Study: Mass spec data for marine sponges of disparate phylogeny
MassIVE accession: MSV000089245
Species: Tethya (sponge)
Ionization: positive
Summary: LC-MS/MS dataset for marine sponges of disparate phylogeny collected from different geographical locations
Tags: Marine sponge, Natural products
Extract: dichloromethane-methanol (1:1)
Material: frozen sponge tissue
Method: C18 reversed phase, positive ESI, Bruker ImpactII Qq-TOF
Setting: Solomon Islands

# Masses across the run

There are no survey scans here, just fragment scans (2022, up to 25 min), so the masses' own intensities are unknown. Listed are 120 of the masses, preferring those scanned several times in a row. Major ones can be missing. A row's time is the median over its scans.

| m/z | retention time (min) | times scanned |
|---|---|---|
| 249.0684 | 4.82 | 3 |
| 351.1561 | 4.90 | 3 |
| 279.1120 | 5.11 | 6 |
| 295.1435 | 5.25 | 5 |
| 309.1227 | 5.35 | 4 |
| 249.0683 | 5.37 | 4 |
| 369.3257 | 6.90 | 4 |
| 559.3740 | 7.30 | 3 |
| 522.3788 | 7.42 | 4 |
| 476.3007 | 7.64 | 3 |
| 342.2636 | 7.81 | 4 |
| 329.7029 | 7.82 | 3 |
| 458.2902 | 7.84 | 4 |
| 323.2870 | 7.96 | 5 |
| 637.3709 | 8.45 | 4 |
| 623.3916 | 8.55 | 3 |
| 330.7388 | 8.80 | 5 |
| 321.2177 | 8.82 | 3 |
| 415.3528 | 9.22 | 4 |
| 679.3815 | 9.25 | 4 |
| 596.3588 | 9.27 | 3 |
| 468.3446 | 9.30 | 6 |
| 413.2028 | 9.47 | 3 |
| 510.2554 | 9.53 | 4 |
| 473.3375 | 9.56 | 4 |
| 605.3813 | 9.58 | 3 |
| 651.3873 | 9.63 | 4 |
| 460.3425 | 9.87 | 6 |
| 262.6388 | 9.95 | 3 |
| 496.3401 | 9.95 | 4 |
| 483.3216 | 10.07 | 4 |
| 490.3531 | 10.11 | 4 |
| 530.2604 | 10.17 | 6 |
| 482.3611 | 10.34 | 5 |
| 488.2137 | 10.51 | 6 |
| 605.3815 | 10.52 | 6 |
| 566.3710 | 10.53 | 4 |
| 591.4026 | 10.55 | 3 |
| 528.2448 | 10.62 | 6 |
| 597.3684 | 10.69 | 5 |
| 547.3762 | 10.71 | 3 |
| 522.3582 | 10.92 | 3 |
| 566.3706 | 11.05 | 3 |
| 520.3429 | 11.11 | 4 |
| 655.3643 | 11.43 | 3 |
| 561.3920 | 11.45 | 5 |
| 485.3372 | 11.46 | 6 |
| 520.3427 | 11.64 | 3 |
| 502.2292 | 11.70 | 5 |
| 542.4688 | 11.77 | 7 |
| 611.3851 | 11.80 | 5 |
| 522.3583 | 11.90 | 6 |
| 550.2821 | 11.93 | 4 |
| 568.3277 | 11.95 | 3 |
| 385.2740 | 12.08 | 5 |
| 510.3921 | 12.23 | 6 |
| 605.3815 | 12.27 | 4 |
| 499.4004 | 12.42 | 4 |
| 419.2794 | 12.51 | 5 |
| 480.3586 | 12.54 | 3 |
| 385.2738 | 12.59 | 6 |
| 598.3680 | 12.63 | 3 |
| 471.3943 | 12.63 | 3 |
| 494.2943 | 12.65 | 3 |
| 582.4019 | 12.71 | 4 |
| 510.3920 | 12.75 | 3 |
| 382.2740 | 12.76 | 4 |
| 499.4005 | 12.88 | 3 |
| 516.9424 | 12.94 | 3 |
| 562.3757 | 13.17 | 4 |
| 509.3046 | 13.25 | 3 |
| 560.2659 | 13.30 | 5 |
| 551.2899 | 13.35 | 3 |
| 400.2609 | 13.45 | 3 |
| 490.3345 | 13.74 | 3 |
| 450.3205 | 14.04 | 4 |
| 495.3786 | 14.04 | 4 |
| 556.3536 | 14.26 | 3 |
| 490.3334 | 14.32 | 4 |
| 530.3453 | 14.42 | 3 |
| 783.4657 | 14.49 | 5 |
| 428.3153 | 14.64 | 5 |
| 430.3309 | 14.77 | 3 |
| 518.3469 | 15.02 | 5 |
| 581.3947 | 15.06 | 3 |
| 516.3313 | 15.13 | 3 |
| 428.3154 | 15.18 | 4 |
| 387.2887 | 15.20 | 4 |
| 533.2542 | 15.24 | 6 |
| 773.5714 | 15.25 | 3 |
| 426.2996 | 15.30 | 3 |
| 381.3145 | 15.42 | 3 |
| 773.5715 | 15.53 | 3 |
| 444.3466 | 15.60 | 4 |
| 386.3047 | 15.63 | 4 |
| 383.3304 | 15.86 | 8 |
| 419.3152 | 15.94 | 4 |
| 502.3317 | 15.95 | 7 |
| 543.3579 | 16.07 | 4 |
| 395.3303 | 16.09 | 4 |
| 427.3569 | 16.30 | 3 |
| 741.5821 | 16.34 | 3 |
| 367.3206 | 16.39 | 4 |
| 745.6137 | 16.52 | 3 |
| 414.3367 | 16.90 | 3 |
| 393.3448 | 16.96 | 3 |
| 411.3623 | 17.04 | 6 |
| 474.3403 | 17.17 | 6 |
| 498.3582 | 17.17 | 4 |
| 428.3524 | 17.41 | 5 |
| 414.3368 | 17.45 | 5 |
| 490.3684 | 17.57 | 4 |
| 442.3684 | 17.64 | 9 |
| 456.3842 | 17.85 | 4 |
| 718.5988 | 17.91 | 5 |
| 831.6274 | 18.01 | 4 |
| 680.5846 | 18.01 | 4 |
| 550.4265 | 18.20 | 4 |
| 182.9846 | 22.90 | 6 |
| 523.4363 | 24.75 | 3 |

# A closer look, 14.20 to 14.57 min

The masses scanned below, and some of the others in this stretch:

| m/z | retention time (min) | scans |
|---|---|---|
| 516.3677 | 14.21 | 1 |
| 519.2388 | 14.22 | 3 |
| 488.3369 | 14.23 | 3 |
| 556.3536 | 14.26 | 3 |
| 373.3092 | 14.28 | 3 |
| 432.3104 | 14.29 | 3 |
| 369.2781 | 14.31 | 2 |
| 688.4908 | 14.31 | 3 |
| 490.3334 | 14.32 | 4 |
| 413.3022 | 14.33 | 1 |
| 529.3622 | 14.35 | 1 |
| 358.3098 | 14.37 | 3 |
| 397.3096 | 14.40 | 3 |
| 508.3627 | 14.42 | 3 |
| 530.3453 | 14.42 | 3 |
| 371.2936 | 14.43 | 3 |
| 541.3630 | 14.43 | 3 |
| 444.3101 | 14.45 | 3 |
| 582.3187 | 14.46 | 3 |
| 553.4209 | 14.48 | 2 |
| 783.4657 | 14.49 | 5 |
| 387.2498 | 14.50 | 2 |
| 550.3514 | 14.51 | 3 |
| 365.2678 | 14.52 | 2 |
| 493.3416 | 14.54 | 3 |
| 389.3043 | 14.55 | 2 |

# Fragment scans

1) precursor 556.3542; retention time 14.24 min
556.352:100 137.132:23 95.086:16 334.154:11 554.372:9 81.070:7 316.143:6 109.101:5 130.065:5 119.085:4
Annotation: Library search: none. Formula: undetermined. By mass alone: 109.101 C8H13+, 95.086 C7H11+, 81.070 C6H9+.

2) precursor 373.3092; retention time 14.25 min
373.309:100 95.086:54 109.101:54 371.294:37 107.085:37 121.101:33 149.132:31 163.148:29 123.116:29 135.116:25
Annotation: Ion formula C25H41O2+; adduct and structure open. (p = 1.00). Likely class: Prenol lipids.
Peaks: 95.086 C7H11+ | 107.085 C8H11+ | 109.101 C8H13+ | 149.132 C11H17+ | 163.148 C12H19+ | 373.309 C25H41O2+ precursor

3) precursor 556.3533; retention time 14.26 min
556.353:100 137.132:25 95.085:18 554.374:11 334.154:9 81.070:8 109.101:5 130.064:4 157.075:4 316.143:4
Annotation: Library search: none. Formula: undetermined. By mass alone: 95.085 C7H11+, 81.070 C6H9+.

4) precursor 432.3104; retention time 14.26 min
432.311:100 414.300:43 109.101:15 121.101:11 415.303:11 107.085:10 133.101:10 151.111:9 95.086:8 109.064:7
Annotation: Ion formula C26H42NO4+; adduct and structure open. (p = 0.99).
Peaks: 95.086 C7H11+ | 107.085 C8H11+ | 109.064 C7H9O+ | 109.101 C8H13+ | 151.111 C10H15O+ | 414.300 C26H40NO3+ (loss of H2O) | 432.311 C26H42NO4+ precursor

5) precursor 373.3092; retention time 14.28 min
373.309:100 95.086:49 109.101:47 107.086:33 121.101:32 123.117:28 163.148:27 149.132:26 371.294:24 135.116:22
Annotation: Ion formula C25H41O2+; adduct and structure open. (p = 1.00).
Peaks: 95.086 C7H11+ | 107.086 C8H11+ | 109.101 C8H13+ | 149.132 C11H17+ | 163.148 C12H19+ | 373.309 C25H41O2+ precursor

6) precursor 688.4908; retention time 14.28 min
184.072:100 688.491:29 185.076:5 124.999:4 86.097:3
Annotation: Ion formula C37H71NO8P+; adduct and structure open. (p = 1.00).
Peaks: 184.072 C5H15NO4P+ | 688.491 C37H71NO8P+ precursor

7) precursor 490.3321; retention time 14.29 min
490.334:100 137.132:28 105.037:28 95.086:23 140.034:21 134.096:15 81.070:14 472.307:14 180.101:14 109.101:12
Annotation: Tentative composition C29H48NO3S+. A better scan would help confirm this. (p = 0.82).
Peaks: 81.070 C6H9+ | 95.086 C7H11+ | 105.037 C4H9OS+ | 109.101 C8H13+ | 134.096 C9H12N+ | 140.034 C6H6NO3+ | 180.101 C10H14NO2+ | 490.334 C29H48NO3S+ precursor

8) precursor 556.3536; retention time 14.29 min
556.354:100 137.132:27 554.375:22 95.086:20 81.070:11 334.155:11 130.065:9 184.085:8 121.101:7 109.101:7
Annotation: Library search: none. Formula: undetermined. By mass alone: 109.101 C8H13+, 95.086 C7H11+, 81.070 C6H9+.

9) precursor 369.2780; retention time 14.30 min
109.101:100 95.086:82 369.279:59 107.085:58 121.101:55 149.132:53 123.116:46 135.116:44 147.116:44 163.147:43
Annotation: Ion formula C25H37O2+; adduct and structure open. (p = 1.00).
Peaks: 95.086 C7H11+ | 107.085 C8H11+ | 109.101 C8H13+ | 147.116 C11H15+ | 149.132 C11H17+ | 163.147 C12H19+ | 369.279 C25H37O2+ precursor

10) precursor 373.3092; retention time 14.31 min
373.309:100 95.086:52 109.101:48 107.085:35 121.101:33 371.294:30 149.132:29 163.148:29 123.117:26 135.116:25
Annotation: Ion formula C25H41O2+; adduct and structure open. (p = 1.00). Likely class: Prenol lipids.
Peaks: 95.086 C7H11+ | 107.085 C8H11+ | 109.101 C8H13+ | 149.132 C11H17+ | 163.148 C12H19+ | 373.309 C25H41O2+ precursor

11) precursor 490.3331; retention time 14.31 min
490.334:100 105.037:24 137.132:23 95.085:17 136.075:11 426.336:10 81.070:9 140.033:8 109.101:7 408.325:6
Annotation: Tentative composition C29H48NO3S+. (p = 0.84).
Peaks: 81.070 C6H9+ | 95.085 C7H11+ | 105.037 C4H9OS+ | 109.101 C8H13+ | 136.075 C8H10NO+ | 140.033 C6H6NO3+ | 408.325 C28H42NO+ | 490.334 C29H48NO3S+ precursor

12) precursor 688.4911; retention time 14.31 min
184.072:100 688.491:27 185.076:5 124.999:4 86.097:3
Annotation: Ion formula C37H71NO8P+; adduct and structure open. (p = 1.00).
Peaks: 184.072 C5H15NO4P+ | 688.491 C37H71NO8P+ precursor

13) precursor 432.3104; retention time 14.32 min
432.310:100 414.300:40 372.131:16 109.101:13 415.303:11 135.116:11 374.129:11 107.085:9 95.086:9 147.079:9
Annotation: Ion formula C26H42NO4+; adduct and structure open. (p = 0.99).
Peaks: 95.086 C7H11+ | 107.085 C8H11+ | 109.101 C8H13+ | 147.079 C10H11O+ | 414.300 C26H40NO3+ (loss of H2O) | 432.310 C26H42NO4+ precursor

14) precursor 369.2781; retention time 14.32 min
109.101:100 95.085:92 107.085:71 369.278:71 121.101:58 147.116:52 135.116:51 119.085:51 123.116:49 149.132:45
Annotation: Ion formula C25H37O2+; adduct and structure open. (p = 1.00).
Peaks: 95.085 C7H11+ | 107.085 C8H11+ | 109.101 C8H13+ | 119.085 C9H11+ | 147.116 C11H15+ | 149.132 C11H17+ | 369.278 C25H37O2+ precursor

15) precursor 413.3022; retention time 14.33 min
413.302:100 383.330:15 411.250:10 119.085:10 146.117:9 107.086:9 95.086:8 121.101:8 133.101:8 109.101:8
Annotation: Ion formula C27H41O3+; adduct and structure open. A better scan would help confirm this. (p = 0.91).
Peaks: 95.086 C7H11+ | 107.086 C8H11+ | 109.101 C8H13+ | 119.085 C9H11+ | 413.302 C27H41O3+ precursor

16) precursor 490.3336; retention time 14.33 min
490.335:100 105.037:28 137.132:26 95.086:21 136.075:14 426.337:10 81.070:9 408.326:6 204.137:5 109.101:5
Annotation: Tentative composition C29H48NO3S+. (p = 0.84).
Peaks: 81.070 C6H9+ | 95.086 C7H11+ | 105.037 C4H9OS+ | 109.101 C8H13+ | 136.075 C8H10NO+ | 204.137 C13H18NO+ | 490.335 C29H48NO3S+ precursor

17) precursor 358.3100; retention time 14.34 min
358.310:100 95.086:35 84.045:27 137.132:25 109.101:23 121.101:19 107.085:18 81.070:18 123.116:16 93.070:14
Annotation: Ion formula C24H40NO+; adduct and structure open. (p = 1.00).
Peaks: 81.070 C6H9+ | 84.045 C4H6NO+ | 93.070 C7H9+ | 95.086 C7H11+ | 107.085 C8H11+ | 109.101 C8H13+ | 358.310 C24H40NO+ precursor

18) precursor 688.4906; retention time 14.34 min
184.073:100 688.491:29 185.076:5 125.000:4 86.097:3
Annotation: Ion formula C37H71NO8P+; adduct and structure open. (p = 1.00). Likely class: Glycerophospholipids.
Peaks: 184.073 C5H15NO4P+ | 688.491 C37H71NO8P+ precursor

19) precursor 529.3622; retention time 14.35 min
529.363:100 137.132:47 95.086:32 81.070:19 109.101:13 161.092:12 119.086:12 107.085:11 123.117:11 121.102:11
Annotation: Tentative composition C31H49N2O5+. Another ion of the same compound would help confirm this. (p = 0.90).
Peaks: 81.070 C6H9+ | 95.086 C7H11+ | 107.085 C8H11+ | 109.101 C8H13+ | 119.086 C9H11+ | 161.092 C6H13N2O3+ | 529.363 C31H49N2O5+ precursor

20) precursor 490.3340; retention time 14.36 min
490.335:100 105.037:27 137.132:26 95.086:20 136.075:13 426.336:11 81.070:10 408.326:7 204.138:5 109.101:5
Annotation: Tentative composition C29H48NO3S+. (p = 0.84).
Peaks: 81.070 C6H9+ | 95.086 C7H11+ | 105.037 C4H9OS+ | 109.101 C8H13+ | 136.075 C8H10NO+ | 204.138 C13H18NO+ | 426.336 C28H44NO2+ (loss of CH4OS) | 490.335 C29H48NO3S+ precursor

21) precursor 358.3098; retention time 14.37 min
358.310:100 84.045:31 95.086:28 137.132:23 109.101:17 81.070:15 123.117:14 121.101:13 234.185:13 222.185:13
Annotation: Ion formula C24H40NO+; adduct and structure open. (p = 1.00).
Peaks: 81.070 C6H9+ | 84.045 C4H6NO+ | 95.086 C7H11+ | 109.101 C8H13+ | 222.185 C14H24NO+ | 234.185 C15H24NO+ | 358.310 C24H40NO+ precursor

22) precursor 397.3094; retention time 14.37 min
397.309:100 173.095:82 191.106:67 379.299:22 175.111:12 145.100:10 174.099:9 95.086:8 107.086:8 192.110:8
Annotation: Ion formula C27H41O2+; adduct and structure open. (p = 1.00).
Peaks: 95.086 C7H11+ | 107.086 C8H11+ | 145.100 C11H13+ | 173.095 C12H13O+ | 175.111 C12H15O+ | 191.106 C12H15O2+ | 379.299 C27H39O+ (loss of H2O) | 397.309 C27H41O2+ precursor

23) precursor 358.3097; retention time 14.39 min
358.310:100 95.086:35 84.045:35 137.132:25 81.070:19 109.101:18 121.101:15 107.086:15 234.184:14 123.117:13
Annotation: Ion formula C24H40NO+; adduct and structure open. (p = 1.00). Likely class: Prenol lipids.
Peaks: 81.070 C6H9+ | 84.045 C4H6NO+ | 95.086 C7H11+ | 107.086 C8H11+ | 109.101 C8H13+ | 234.184 C15H24NO+ | 358.310 C24H40NO+ precursor

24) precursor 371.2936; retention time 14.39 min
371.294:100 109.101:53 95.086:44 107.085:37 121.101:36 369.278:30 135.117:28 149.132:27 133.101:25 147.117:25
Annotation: Ion formula C25H39O2+; adduct and structure open. (p = 0.99).
Peaks: 95.086 C7H11+ | 107.085 C8H11+ | 109.101 C8H13+ | 147.117 C11H15+ | 149.132 C11H17+ | 371.294 C25H39O2+ precursor

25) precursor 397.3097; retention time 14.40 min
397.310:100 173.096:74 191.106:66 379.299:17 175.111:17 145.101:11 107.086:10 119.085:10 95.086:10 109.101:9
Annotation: Ion formula C27H41O2+; adduct and structure open. (p = 1.00). Likely class: Steroids and steroid derivatives.
Peaks: 95.086 C7H11+ | 107.086 C8H11+ | 109.101 C8H13+ | 119.085 C9H11+ | 145.101 C11H13+ | 173.096 C12H13O+ | 175.111 C12H15O+ | 191.106 C12H15O2+ | 379.299 C27H39O+ (loss of H2O) | 397.310 C27H41O2+ precursor

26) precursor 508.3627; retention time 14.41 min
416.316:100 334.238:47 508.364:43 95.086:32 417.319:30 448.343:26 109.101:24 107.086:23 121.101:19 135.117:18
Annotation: Likely formula C29H49NO6 ([M+H]+, ion C29H50NO6+). (p = 0.85).
Peaks: 95.086 C7H11+ | 107.086 C8H11+ | 109.101 C8H13+ | 334.238 C20H32NO3+ | 416.316 C26H42NO3+ (loss of C3H8O3) | 448.343 C27H46NO4+ (loss of C2H4O2) | 508.364 C29H50NO6+ precursor

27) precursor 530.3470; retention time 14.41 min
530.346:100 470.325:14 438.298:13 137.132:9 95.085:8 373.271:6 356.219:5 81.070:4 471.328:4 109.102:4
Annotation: Comes out with scan 26, and together they fit one molecule, C29H49NO6, as [M+H]+ there and [M+Na]+ here. That would make the ion C29H49NNaO6+.
Peaks: 81.070 C6H9+ | 95.085 C7H11+ | 109.102 C8H13+ | 356.219 C20H31NNaO3+ | 530.346 C29H49NNaO6+ precursor

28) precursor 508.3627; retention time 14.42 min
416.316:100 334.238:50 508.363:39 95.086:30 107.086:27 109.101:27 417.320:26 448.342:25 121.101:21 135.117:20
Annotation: Likely formula C29H49NO6 ([M+H]+, ion C29H50NO6+). (p = 0.86).
Peaks: 95.086 C7H11+ | 107.086 C8H11+ | 109.101 C8H13+ | 334.238 C20H32NO3+ | 416.316 C26H42NO3+ (loss of C3H8O3) | 448.342 C27H46NO4+ (loss of C2H4O2) | 508.363 C29H50NO6+ precursor

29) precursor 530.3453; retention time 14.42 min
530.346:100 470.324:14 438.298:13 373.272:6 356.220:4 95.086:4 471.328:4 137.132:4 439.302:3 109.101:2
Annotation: Comes out with scan 26, and together they fit one molecule, C29H49NO6, as [M+H]+ there and [M+Na]+ here. That would make the ion C29H49NNaO6+.
Peaks: 95.086 C7H11+ | 109.101 C8H13+ | 356.220 C20H31NNaO3+ | 470.324 C27H45NNaO4+ (loss of C2H4O2) | 530.346 C29H49NNaO6+ precursor

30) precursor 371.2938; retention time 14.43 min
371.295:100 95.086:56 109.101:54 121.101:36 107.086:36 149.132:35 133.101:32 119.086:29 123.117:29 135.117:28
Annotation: Ion formula C25H39O2+; adduct and structure open. (p = 0.99).
Peaks: 95.086 C7H11+ | 107.086 C8H11+ | 109.101 C8H13+ | 119.086 C9H11+ | 149.132 C11H17+ | 371.295 C25H39O2+ precursor

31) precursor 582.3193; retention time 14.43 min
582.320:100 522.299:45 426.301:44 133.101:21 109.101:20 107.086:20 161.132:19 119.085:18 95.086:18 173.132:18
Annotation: Tentative composition C30H49NO8P+. (p = 0.56).
Peaks: 95.086 C7H11+ | 107.086 C8H11+ | 109.101 C8H13+ | 119.085 C9H11+ | 161.132 C12H17+ | 173.132 C13H17+ | 522.299 C28H45NO6P+ (loss of C2H4O2) | 582.320 C30H49NO8P+ precursor

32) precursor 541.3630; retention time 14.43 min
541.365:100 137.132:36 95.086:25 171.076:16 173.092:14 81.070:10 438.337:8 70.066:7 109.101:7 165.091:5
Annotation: Tentative composition C32H49N2O5+. (p = 0.56).
Peaks: 70.066 C4H8N+ | 81.070 C6H9+ | 95.086 C7H11+ | 109.101 C8H13+ | 165.091 C10H13O2+ | 171.076 C7H11N2O3+ | 173.092 C7H13N2O3+ | 438.337 C29H44NO2+ | 541.365 C32H49N2O5+ precursor

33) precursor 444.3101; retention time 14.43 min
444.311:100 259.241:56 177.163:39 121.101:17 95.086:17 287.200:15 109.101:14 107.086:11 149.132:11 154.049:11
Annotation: Ion formula C27H42NO4+; adduct and structure open. (p = 1.00).
Peaks: 95.086 C7H11+ | 107.086 C8H11+ | 109.101 C8H13+ | 149.132 C11H17+ | 154.049 C7H8NO3+ | 177.163 C13H21+ | 259.241 C19H31+ | 287.200 C19H27O2+ | 444.311 C27H42NO4+ precursor

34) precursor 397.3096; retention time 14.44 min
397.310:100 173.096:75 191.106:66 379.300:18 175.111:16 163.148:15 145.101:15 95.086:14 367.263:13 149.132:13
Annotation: Ion formula C27H41O2+; adduct and structure open. (p = 1.00).
Peaks: 95.086 C7H11+ | 145.101 C11H13+ | 149.132 C11H17+ | 163.148 C12H19+ | 173.096 C12H13O+ | 175.111 C12H15O+ | 191.106 C12H15O2+ | 367.263 C25H35O2+ (loss of C2H6) | 379.300 C27H39O+ (loss of H2O) | 397.310 C27H41O2+ precursor

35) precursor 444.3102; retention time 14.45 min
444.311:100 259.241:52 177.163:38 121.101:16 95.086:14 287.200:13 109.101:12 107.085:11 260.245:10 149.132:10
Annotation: Ion formula C27H42NO4+; adduct and structure open. (p = 1.00).
Peaks: 95.086 C7H11+ | 107.085 C8H11+ | 109.101 C8H13+ | 149.132 C11H17+ | 177.163 C13H21+ | 259.241 C19H31+ | 287.200 C19H27O2+ | 444.311 C27H42NO4+ precursor

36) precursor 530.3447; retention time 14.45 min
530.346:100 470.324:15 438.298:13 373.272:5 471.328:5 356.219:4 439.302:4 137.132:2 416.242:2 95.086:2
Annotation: Elutes with scan 26, and the two masses fit one molecule, C29H49NO6, as [M+H]+ there and [M+Na]+ here. That would make the ion C29H49NNaO6+.
Peaks: 95.086 C7H11+ | 356.219 C20H31NNaO3+ | 416.242 C22H35NNaO5+ | 470.324 C27H45NNaO4+ (loss of C2H4O2) | 530.346 C29H49NNaO6+ precursor

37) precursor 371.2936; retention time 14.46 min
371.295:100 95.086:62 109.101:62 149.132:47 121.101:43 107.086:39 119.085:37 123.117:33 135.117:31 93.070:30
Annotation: Ion formula C25H39O2+; adduct and structure open. (p = 0.99).
Peaks: 93.070 C7H9+ | 95.086 C7H11+ | 107.086 C8H11+ | 109.101 C8H13+ | 119.085 C9H11+ | 149.132 C11H17+ | 371.295 C25H39O2+ precursor

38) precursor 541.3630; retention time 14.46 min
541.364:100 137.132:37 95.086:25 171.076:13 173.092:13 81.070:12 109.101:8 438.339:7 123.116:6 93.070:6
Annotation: Tentative composition C32H49N2O5+. (p = 0.56).
Peaks: 81.070 C6H9+ | 93.070 C7H9+ | 95.086 C7H11+ | 109.101 C8H13+ | 171.076 C7H11N2O3+ | 173.092 C7H13N2O3+ | 438.339 C29H44NO2+ | 541.364 C32H49N2O5+ precursor

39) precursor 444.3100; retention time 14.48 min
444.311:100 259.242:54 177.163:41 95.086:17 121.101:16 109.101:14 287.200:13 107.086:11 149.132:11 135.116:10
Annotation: Ion formula C27H42NO4+; adduct and structure open. (p = 1.00).
Peaks: 95.086 C7H11+ | 107.086 C8H11+ | 109.101 C8H13+ | 149.132 C11H17+ | 177.163 C13H21+ | 259.242 C19H31+ | 287.200 C19H27O2+ | 444.311 C27H42NO4+ precursor

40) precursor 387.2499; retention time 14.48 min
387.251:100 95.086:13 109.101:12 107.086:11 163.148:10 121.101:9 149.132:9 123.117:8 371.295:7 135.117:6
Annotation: Likely formula C22H36O4 ([M+Na]+, ion C22H36NaO4+). (p = 0.95).
Peaks: 95.086 C7H11+ | 107.086 C8H11+ | 109.101 C8H13+ | 149.132 C11H17+ | 163.148 C12H19+ | 387.251 C22H36NaO4+ precursor

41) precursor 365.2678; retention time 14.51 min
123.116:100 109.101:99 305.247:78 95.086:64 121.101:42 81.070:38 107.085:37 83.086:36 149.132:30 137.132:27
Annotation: Comes out with scan 40, and together they fit one molecule, C22H36O4, as [M+Na]+ there and [M+H]+ here. That would make the ion C22H37O4+.
Peaks: 81.070 C6H9+ | 83.086 C6H11+ | 95.086 C7H11+ | 107.085 C8H11+ | 109.101 C8H13+ | 149.132 C11H17+ | 305.247 C20H33O2+ (loss of C2H4O2)

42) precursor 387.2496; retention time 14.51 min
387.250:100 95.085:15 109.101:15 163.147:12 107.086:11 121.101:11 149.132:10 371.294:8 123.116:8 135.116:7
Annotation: Ion formula C22H36NaO4+; adduct and structure open. (p = 0.95).
Peaks: 95.085 C7H11+ | 107.086 C8H11+ | 109.101 C8H13+ | 149.132 C11H17+ | 163.147 C12H19+ | 387.250 C22H36NaO4+ precursor

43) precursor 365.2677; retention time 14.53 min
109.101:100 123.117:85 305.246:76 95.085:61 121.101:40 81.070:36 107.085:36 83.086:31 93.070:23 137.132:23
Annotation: Comes out with scan 40, and together they fit one molecule, C22H36O4, as [M+Na]+ there and [M+H]+ here. The ion is then C22H37O4+.
Peaks: 81.070 C6H9+ | 83.086 C6H11+ | 93.070 C7H9+ | 95.085 C7H11+ | 107.085 C8H11+ | 109.101 C8H13+ | 305.246 C20H33O2+ (loss of C2H4O2)

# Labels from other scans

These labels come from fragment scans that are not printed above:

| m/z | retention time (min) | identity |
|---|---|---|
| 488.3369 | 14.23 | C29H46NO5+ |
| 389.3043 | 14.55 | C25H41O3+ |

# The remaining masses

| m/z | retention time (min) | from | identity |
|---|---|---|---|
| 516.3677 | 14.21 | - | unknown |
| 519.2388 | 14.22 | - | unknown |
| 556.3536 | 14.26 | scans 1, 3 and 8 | unknown |
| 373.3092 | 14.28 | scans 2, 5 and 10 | C25H41O2+ |
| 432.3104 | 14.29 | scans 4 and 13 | C26H42NO4+ |
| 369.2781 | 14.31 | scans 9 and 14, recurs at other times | C25H37O2+ (perhaps background, or a peak's tail) |
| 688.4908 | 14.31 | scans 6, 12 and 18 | C37H71NO8P+ |
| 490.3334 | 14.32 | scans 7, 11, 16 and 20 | tentatively C29H48NO3S+ |
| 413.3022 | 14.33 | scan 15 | probably C27H41O3+ |
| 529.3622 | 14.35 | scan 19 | tentatively C31H49N2O5+ |
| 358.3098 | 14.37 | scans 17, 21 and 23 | C24H40NO+ |
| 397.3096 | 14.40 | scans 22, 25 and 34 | C27H41O2+ |
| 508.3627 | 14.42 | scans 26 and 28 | probably C29H49NO6 [M+H]+ |
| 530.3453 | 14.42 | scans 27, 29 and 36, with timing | probably [M+Na]+ of the molecule that gives 508.3627 (C29H49NO6) |
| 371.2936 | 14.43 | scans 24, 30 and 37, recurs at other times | C25H39O2+ (perhaps background, or a peak's tail) |
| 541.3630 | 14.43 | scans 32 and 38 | tentatively C32H49N2O5+ |
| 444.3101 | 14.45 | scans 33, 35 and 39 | C27H42NO4+ |
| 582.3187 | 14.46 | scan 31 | tentatively C30H49NO8P+ |
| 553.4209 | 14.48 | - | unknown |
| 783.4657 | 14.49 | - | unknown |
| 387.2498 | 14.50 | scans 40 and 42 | probably C22H36O4 [M+Na]+ |
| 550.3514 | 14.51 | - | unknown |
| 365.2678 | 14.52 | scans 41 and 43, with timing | probably [M+H]+ of the molecule that gives 387.2498 (C22H36O4) |
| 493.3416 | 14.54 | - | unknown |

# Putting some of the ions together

- At 14.42 min, 2 masses probably come from one molecule, C29H49NO6: 508.3627 [M+H]+ and 530.3453 [M+Na]+.
- At 14.50 min, 2 masses probably come from one molecule, C22H36O4: 387.2498 [M+Na]+ and 365.2678 [M+H]+.